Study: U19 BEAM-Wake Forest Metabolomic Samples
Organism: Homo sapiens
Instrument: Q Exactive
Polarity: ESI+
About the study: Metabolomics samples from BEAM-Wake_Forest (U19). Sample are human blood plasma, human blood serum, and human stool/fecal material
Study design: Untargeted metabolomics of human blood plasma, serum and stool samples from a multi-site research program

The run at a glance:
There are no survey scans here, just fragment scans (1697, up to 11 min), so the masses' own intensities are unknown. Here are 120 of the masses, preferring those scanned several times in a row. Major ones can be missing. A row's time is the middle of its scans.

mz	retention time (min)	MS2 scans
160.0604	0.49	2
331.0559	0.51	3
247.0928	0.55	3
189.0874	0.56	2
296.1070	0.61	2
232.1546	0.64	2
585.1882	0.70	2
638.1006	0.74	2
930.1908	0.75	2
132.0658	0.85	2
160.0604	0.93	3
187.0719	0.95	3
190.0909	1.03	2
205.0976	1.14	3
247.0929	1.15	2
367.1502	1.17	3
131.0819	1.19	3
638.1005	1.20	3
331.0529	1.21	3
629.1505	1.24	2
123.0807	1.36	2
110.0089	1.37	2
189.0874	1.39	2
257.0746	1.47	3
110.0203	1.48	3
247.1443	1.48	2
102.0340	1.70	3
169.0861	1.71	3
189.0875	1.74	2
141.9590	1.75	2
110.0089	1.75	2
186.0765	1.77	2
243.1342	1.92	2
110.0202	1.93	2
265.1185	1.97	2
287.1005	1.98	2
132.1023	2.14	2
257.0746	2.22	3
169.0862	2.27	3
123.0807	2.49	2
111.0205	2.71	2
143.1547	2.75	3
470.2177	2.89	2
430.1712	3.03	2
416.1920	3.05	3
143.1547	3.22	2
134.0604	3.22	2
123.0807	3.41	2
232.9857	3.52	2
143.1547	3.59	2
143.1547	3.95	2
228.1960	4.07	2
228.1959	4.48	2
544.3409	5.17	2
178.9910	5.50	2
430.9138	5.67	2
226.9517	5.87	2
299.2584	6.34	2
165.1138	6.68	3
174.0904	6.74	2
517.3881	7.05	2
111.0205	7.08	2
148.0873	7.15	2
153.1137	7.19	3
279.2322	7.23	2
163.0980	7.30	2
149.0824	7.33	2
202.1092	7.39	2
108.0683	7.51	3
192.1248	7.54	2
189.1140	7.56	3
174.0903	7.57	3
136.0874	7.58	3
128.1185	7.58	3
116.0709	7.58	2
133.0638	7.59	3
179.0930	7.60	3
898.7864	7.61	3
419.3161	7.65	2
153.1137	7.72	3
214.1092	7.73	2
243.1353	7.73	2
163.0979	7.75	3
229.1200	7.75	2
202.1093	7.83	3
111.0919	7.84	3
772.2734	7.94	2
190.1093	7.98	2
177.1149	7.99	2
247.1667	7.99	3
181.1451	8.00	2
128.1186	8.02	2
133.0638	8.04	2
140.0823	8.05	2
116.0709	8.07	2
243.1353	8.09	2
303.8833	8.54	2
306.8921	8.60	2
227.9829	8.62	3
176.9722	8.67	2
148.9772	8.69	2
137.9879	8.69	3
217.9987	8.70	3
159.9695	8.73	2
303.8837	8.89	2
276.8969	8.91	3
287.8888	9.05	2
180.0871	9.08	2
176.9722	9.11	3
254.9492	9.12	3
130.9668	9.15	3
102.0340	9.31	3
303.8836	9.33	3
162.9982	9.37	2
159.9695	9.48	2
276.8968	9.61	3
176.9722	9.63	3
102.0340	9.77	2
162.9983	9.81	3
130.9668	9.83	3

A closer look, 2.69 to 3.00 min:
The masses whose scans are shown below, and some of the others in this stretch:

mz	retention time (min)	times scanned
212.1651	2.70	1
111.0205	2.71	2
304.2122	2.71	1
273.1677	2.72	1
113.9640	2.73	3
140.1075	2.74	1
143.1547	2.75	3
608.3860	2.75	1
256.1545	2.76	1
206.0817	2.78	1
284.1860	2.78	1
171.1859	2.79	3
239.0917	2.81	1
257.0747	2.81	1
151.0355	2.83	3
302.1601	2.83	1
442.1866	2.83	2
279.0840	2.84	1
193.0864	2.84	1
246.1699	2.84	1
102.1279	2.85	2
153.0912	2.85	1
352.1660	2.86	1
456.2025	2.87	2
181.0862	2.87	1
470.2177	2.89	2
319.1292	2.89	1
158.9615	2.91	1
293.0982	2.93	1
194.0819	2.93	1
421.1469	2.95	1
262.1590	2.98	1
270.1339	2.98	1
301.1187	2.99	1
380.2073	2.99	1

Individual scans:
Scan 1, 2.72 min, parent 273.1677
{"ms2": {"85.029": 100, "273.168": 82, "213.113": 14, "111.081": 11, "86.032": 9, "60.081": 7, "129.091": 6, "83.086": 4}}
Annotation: Tentatively Tetrapropylene glycol, CC(O)COC(C)COC(C)COC(C)CO (C12H26O5, [M+Na]+). This ion alone may not settle the call.
Peak formulas, by exact mass:
- 273.168 C12H26NaO5+ (precursor)
- 129.091 C7H13O2+
- 111.081 C7H11O+
- 85.029 C4H5O2+
- 83.086 C6H11+

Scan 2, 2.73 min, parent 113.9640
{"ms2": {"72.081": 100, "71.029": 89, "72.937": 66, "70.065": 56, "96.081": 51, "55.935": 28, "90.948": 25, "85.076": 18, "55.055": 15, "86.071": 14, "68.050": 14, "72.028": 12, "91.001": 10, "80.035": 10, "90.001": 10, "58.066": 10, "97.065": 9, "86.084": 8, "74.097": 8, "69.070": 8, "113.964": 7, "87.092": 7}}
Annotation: Probably not a sample metabolite as such: iron adduct ion, FeC2H4NO+. A better scan would help confirm this.

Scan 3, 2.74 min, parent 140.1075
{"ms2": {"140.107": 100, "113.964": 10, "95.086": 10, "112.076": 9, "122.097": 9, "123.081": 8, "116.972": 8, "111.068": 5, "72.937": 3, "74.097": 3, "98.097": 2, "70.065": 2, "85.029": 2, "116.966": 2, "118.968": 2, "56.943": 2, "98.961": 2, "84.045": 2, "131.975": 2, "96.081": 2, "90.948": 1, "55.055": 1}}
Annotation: Tentative composition C8H14NO+.
Peak formulas, by exact mass:
- 140.107 C8H14NO+ (precursor)
- 123.081 C8H11O+ (NH3 lost)
- 122.097 C8H12N+ (H2O lost)
- 112.076 C6H10NO+ (C2H4 lost)
- 98.097 C6H12N+ (C2H2O lost)
- 96.081 C6H10N+ (C2H4O lost)
- 95.086 C7H11+ (CH3NO lost)
- 84.045 C4H6NO+ (C4H8 lost)
- 74.097 C4H12N+ (C4H2O lost)
- 70.065 C4H8N+ (C4H6O lost)
- 55.055 C4H7+ (C4H7NO lost)

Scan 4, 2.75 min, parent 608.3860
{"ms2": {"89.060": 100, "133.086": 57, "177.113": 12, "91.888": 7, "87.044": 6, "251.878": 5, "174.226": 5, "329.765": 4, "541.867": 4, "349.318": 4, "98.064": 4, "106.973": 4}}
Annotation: C26H54O14, seen as [M+NH4]+; assigned to HO-PEG13-OH, OCCOCCOCCOCCOCCOCCOCCOCCOCCOCCOCCOCCOCCO. Likely class: Organooxygen compounds.
Peak formulas, by exact mass:
- 177.113 C8H17O4+ (piece *CCOCCOCCOCCO)
- 133.086 C6H13O3+ (piece *CCOCCOCCO)
- 89.060 C4H9O2+ (piece *CCOCCO)
- 87.044 C4H7O2+
Possible structures for C26H54O14 [M+NH4]+ (probability):
- HO-PEG13-OH, OCCOCCOCCOCCOCCOCCOCCOCCOCCOCCOCCOCCOCCO (0.95)
- something else (0.05)

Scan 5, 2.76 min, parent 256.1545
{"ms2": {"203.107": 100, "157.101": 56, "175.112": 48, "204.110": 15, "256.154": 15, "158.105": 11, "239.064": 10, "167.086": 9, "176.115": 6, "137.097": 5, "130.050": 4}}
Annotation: Likely formula C13H18O4 ([M+NH4]+, ion C13H22NO4+).
Peak formulas, by exact mass:
- 256.154 C13H22NO4+ (precursor)
- 203.107 C13H15O2+ (2 H2O + NH3 lost)
- 175.112 C12H15O+
- 167.086 C13H11+
- 157.101 C12H13+
- 137.097 C9H13O+

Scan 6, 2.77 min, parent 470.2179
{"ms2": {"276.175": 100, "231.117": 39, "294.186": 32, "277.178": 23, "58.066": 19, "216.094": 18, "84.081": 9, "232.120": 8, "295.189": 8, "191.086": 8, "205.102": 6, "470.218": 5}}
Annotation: Likely formula C26H31NO7 ([M+H]+, ion C26H32NO7+).
Peak formulas, by exact mass:
- 470.218 C26H32NO7+ (precursor)
- 294.186 C20H24NO+
- 276.175 C20H22N+
- 231.117 C18H15+
- 216.094 C17H12+•
- 205.102 C16H13+
- 191.086 C15H11+
- 84.081 C5H10N+
- 58.066 C3H8N+
Possible structures for C26H31NO7 [M+H]+ (probability):
- CN(C)CCC=C1c2ccccc2CC(OC2OC(C(=O)O)C(O)C(O)C2O)c2ccccc21 (in silico) (0.18)
- C[N+](C)(CCC=C1c2ccccc2CC(O)c2ccccc21)C1OC(C(=O)[O-])C(O)C(O)C1O (0.09)
- something else (0.73)

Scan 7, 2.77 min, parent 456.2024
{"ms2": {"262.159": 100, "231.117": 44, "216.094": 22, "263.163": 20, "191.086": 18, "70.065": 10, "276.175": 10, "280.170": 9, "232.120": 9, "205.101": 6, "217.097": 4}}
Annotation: [M+H]+ of C25H29NO7; a weak lead is CNCCC=C1c2ccccc2CC(OC2OC(C(=O)O)C(O)C(O)C2O)c2ccccc21 or something close to it. Likely class: Organooxygen compounds.
Peak formulas, by exact mass:
- 280.170 C19H22NO+
- 276.175 C20H22N+
- 262.159 C19H20N+
- 231.117 C18H15+
- 216.094 C17H12+•
- 205.101 C16H13+
- 191.086 C15H11+
- 70.065 C4H8N+

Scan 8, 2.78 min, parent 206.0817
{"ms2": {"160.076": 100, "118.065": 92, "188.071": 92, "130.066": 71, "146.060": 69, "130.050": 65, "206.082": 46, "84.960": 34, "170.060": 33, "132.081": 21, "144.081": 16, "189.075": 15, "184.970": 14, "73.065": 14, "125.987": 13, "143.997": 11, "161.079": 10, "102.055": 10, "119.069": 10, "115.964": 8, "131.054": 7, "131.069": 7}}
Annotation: Tentative: Indolelactic acid (C11H11NO3, [M+H]+), OC(=O)C(O)Cc1c[nH]c2ccccc12, or a close isomer.
Peak formulas, by exact mass:
- 206.082 C11H12NO3+ (precursor)
- 188.071 C11H10NO2+ (H2O lost)
- 170.060 C11H8NO+ (2 H2O lost)
- 160.076 C10H10NO+ (CH2O2 lost)
- 146.060 C9H8NO+ (C2H4O2 lost)
- 144.081 C10H10N+ (CH2O3 lost)
- 132.081 C9H10N+ (C2H2O3 lost)
- 130.066 C9H8N+ (C2H4O3 lost)
- 118.065 C8H8N+ (C3H4O3 lost)

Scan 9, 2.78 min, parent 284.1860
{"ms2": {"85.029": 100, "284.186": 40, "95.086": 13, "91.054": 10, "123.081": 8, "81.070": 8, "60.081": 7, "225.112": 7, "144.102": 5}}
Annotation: [M+H]+ of CAR 8:2, C15H25NO4 (rule-based lipid annotation).
Peak formulas, by exact mass:
- 284.186 C15H26NO4+ (precursor)
- 225.112 C12H17O4+ (C3H9N lost)
- 144.102 C7H14NO2+
- 123.081 C8H11O+
- 95.086 C7H11+
- 91.054 C7H7+
- 85.029 C4H5O2+
- 81.070 C6H9+
- 60.081 C3H10N+

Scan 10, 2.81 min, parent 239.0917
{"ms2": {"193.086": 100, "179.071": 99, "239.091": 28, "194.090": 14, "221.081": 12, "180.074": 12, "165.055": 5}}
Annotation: The ion is C12H15O5+.
Peak formulas, by exact mass:
- 239.091 C12H15O5+ (precursor)
- 221.081 C12H13O4+ (H2O lost)
- 193.086 C11H13O3+ (CH2O2 lost)
- 179.071 C10H11O3+ (C2H4O2 lost)
- 165.055 C9H9O3+ (C3H6O2 lost)

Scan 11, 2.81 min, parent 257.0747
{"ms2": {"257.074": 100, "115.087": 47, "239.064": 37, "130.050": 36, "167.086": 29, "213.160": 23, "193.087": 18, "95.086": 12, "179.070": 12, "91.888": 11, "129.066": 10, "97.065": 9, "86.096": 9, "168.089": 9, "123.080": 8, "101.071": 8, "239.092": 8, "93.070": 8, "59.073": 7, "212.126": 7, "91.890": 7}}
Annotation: Tentative composition C14H13N2OS+. A better scan would help confirm this.

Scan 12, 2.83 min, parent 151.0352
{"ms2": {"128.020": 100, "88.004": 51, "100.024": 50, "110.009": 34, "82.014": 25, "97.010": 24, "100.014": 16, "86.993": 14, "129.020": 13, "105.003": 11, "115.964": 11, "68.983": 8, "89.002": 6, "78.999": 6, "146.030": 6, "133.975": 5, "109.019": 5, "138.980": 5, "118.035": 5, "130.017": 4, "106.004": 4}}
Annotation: Probably not a sample metabolite as such: magnesium adduct ion, MgC5H7N2O2+. A better scan would help confirm this.

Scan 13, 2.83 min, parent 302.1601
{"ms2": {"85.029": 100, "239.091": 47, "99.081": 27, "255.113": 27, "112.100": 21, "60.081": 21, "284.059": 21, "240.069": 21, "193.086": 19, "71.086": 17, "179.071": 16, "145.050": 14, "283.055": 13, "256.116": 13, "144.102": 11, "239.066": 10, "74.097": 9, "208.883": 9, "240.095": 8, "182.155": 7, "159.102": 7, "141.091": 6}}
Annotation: Level 3: CAR 7:2;O2 | C14H23NO6 | [M+H]+.
Peak formulas, by exact mass:
- 239.091 C12H15O5+
- 193.086 C11H13O3+
- 182.155 C11H20NO+
- 159.102 C8H15O3+
- 145.050 C6H9O4+
- 144.102 C7H14NO2+
- 141.091 C8H13O2+
- 99.081 C6H11O+
- 85.029 C4H5O2+
- 74.097 C4H12N+
- 71.086 C5H11+
- 60.081 C3H10N+

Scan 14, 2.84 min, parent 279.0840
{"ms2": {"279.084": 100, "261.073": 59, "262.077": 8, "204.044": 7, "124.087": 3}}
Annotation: Tentative composition C12H16NaO6+.
Peak formulas, by exact mass:
- 279.084 C12H16NaO6+ (precursor)
- 261.073 C12H14NaO5+ (H2O lost)

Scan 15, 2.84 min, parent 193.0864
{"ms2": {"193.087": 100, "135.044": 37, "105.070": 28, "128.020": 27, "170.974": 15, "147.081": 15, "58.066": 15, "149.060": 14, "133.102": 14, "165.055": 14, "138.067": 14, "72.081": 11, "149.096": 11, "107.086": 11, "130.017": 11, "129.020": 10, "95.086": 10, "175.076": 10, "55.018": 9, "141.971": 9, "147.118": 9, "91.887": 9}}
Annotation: The ion is C11H13O3+. May be an in-source fragment.
Peak formulas, by exact mass:
- 193.087 C11H13O3+ (precursor)
- 175.076 C11H11O2+ (H2O lost)
- 165.055 C9H9O3+ (C2H4 lost)
- 149.096 C10H13O+ (CO2 lost)
- 149.060 C9H9O2+ (C2H4O lost)
- 147.081 C10H11O+ (CH2O2 lost)
- 138.067 C8H10O2+•
- 135.044 C8H7O2+ (C3H6O lost)
- 107.086 C8H11+ (C3H2O3 lost)
- 105.070 C8H9+ (C3H4O3 lost)
- 95.086 C7H11+ (C4H2O3 lost)
- 55.018 C3H3O+

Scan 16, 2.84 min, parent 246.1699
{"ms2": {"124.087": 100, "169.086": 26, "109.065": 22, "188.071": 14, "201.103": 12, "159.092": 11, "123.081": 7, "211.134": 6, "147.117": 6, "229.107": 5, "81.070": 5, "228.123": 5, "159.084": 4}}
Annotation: The ion is C12H24NO4+. A better scan would help confirm this.

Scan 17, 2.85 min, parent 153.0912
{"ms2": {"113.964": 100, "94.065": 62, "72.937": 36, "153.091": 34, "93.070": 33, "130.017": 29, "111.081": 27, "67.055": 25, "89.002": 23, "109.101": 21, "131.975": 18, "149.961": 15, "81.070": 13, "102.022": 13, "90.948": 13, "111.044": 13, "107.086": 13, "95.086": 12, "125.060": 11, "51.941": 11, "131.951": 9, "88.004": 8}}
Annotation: Likely formula C9H12O2 ([M+H]+, ion C9H13O2+). Some main peaks are unassigned, so the spectrum may be mixed.

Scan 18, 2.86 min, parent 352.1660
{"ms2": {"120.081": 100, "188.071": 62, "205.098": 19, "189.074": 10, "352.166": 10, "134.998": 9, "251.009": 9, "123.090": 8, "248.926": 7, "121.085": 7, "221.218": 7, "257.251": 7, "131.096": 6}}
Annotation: H-phe-trp-oh, NC(Cc1ccccc1)C(=O)NC(Cc1c[nH]c2ccccc12)C(=O)O or a close isomer (C20H21N3O3, [M+H]+). Likely class: Carboxylic acids and derivatives.
Peak formulas, by exact mass:
- 352.166 C20H22N3O3+ (precursor)
- 205.098 C11H13N2O2+
- 188.071 C11H10NO2+
- 120.081 C8H10N+

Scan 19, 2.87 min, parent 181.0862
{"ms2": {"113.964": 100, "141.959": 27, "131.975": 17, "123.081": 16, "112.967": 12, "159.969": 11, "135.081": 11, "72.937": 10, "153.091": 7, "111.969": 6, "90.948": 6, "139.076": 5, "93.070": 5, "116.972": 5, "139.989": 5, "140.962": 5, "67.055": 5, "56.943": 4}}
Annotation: Tentative composition C10H13O3+. Some main peaks are unassigned, so the spectrum may be mixed.

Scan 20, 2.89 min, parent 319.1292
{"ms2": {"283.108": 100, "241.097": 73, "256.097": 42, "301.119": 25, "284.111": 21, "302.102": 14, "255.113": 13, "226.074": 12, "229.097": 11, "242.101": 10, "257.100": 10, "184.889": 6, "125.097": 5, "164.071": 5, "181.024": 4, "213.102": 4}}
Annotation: Likely formula C16H18N2O5 ([M+H]+, ion C16H19N2O5+).
Peak formulas, by exact mass:
- 302.102 C16H16NO5+ (NH3 lost)
- 301.119 C16H17N2O4+ (H2O lost)
- 283.108 C16H15N2O3+ (2 H2O lost)
- 256.097 C15H14NO3+ (CH5NO2 lost)
- 255.113 C15H15N2O2+ (CH2O2 + H2O lost)
- 241.097 C14H13N2O2+ (C2H6O3 lost)
- 229.097 C13H13N2O2+ (C3H6O3 lost)
- 226.074 C13H10N2O2+•
- 213.102 C13H13N2O+
- 164.071 C9H10NO2+
- 125.097 C8H13O+
Possible structures for C16H18N2O5 [M+H]+ (probability):
- C=CC1=C(C)C(=O)NC1(O)C=C1NC(=O)C(CCC(=O)O)=C1C (0.19)
- C=CC1=C(C)C(=O)NC1=CC1(O)NC(=O)C(CCC(=O)O)=C1C (0.08)
- C=CC1=C(C)C(O)(C=C2NC(=O)C(CCC(=O)O)=C2C)NC1=O (0.06)
- something else (0.67)

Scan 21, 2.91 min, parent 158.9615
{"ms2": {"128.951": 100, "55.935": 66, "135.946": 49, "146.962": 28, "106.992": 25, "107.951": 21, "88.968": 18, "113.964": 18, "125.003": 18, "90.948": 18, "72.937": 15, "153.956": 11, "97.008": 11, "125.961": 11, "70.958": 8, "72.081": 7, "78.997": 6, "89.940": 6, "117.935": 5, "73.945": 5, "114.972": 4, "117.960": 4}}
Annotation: Likely salt cluster ion.

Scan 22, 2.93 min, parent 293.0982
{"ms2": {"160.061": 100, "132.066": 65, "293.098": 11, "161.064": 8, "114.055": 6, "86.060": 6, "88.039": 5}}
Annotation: C10H16N2O8, seen as [M+H]+. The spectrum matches EDTA, O=C(O)CN(CCN(CC(=O)O)CC(=O)O)CC(=O)O (MSI level 2). Compound class: Organic acids and derivatives / Carboxylic acids and derivatives.
Peak formulas, by exact mass:
- 293.098 C10H17N2O8+ (precursor)
- 160.061 C6H10NO4+ (piece *CCN(CC(=O)O)CC(=O)O)
- 132.066 C5H10NO3+
- 114.055 C5H8NO2+
- 88.039 C3H6NO2+
- 86.060 C4H8NO+

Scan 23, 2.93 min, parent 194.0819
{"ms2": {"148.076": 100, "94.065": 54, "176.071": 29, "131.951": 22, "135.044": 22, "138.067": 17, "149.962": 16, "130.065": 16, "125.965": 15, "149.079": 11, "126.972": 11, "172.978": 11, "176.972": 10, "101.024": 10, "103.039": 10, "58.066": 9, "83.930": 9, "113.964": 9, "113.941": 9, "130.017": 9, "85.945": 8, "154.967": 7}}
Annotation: Tentative composition C10H12NO3+. A better scan would help confirm this.
Peak formulas, by exact mass:
- 176.071 C10H10NO2+ (H2O lost)
- 148.076 C9H10NO+ (CH2O2 lost)
- 135.044 C8H7O2+ (C2H5NO lost)
- 130.065 C9H8N+ (CH2O2 + H2O lost)
- 103.039 C4H7O3+ (C6H5N lost)
- 101.024 C4H5O3+ (C6H7N lost)
- 94.065 C6H8N+
- 58.066 C3H8N+

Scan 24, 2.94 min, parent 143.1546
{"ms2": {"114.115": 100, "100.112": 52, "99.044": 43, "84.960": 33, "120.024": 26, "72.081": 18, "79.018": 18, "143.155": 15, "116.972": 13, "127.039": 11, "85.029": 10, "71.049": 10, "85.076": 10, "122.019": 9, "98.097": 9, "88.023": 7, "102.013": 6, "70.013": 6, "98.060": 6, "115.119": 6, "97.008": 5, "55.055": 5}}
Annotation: Likely formula C8H18N2 ([M+H]+, ion C8H19N2+).
Peak formulas, by exact mass:
- 143.155 C8H19N2+ (precursor)
- 100.112 C6H14N+ (C2H5N lost)
- 98.097 C6H12N+ (C2H7N lost)
- 85.076 C4H9N2+ (C4H10 lost)
- 72.081 C4H10N+ (C4H9N lost)
- 55.055 C4H7+ (C4H12N2 lost)

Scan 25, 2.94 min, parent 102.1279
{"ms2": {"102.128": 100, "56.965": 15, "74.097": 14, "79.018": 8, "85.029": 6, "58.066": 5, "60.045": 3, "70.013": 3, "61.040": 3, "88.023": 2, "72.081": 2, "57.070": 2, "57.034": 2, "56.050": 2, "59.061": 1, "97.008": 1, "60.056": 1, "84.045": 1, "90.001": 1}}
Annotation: Likely formula C6H15N ([M+H]+, ion C6H16N+).

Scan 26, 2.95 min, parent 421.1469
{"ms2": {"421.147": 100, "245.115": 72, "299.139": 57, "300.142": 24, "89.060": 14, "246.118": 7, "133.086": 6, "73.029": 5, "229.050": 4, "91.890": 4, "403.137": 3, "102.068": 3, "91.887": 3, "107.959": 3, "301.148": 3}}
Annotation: Tentative composition C19H26NaO9+. A better scan would help confirm this.
Peak formulas, by exact mass:
- 421.147 C19H26NaO9+ (precursor)
- 403.137 C19H24NaO8+ (H2O lost)
- 245.115 C13H18NaO3+
- 229.050 C13H9O4+
- 133.086 C6H13O3+
- 89.060 C4H9O2+
- 73.029 C3H5O2+

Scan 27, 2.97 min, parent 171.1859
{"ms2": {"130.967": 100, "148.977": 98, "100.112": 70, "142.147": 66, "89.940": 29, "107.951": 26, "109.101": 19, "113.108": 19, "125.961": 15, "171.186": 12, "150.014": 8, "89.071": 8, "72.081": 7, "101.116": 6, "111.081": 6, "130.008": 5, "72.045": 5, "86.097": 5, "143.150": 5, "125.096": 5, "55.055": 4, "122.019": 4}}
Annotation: The ion is C10H23N2+. A better scan would help confirm this. Some main peaks are unassigned, so the spectrum may be mixed.

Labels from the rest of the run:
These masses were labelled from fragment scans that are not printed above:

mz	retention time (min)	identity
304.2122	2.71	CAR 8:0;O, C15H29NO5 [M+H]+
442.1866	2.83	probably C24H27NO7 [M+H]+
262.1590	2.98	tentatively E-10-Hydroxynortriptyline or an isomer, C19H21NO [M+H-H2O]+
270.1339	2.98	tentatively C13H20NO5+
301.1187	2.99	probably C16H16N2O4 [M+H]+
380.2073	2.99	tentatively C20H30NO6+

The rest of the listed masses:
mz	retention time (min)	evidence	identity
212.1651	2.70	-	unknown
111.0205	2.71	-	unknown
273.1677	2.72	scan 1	tentatively Tetrapropylene glycol, C12H26O5 [M+Na]+, usually a lab contaminant
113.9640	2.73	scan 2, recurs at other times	probably an iron adduct ion (perhaps background, or a peak's tail)
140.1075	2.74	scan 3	tentatively C8H14NO+
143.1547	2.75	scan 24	probably C8H18N2 [M+H]+
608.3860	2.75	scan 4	HO-PEG13-OH, C26H54O14 [M+NH4]+, usually a lab contaminant
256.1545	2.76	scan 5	probably C13H18O4 [M+NH4]+
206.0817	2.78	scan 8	tentatively Indolelactic acid or an isomer, C11H11NO3 [M+H]+
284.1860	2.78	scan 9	CAR 8:2, C15H25NO4 [M+H]+
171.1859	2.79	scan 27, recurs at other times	probably C10H23N2+ (the spectrum may be mixed) (perhaps background, or a peak's tail)
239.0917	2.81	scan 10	C12H15O5+
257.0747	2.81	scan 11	tentatively C14H13N2OS+
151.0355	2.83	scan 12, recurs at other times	probably a magnesium adduct ion (perhaps background, or a peak's tail)
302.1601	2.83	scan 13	CAR 7:2;O2, C14H23NO6 [M+H]+
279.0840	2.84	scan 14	tentatively C12H16NaO6+
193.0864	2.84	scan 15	C11H13O3+
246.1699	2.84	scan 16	probably C12H24NO4+
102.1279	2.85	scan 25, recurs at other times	probably C6H15N [M+H]+ (perhaps background, or a peak's tail)
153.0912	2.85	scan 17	probably C9H12O2 [M+H]+ (the spectrum may be mixed)
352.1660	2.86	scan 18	H-phe-trp-oh or an isomer, C20H21N3O3 [M+H]+
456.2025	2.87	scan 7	tentatively CNCCC=C1c2ccccc2CC(OC2OC(C(=O)O)C(O)C(O)C2O)c2ccccc21 or an isomer, C25H29NO7 [M+H]+
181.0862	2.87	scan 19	tentatively C10H13O3+ (the spectrum may be mixed)
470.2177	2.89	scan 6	probably C26H31NO7 [M+H]+
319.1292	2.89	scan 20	probably C16H18N2O5 [M+H]+
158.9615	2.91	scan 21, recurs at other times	probably a salt cluster ion (perhaps background, or a peak's tail)
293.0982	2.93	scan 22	putatively EDTA, C10H16N2O8 [M+H]+, usually a lab contaminant
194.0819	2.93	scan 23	tentatively C10H12NO3+
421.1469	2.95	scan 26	tentatively C19H26NaO9+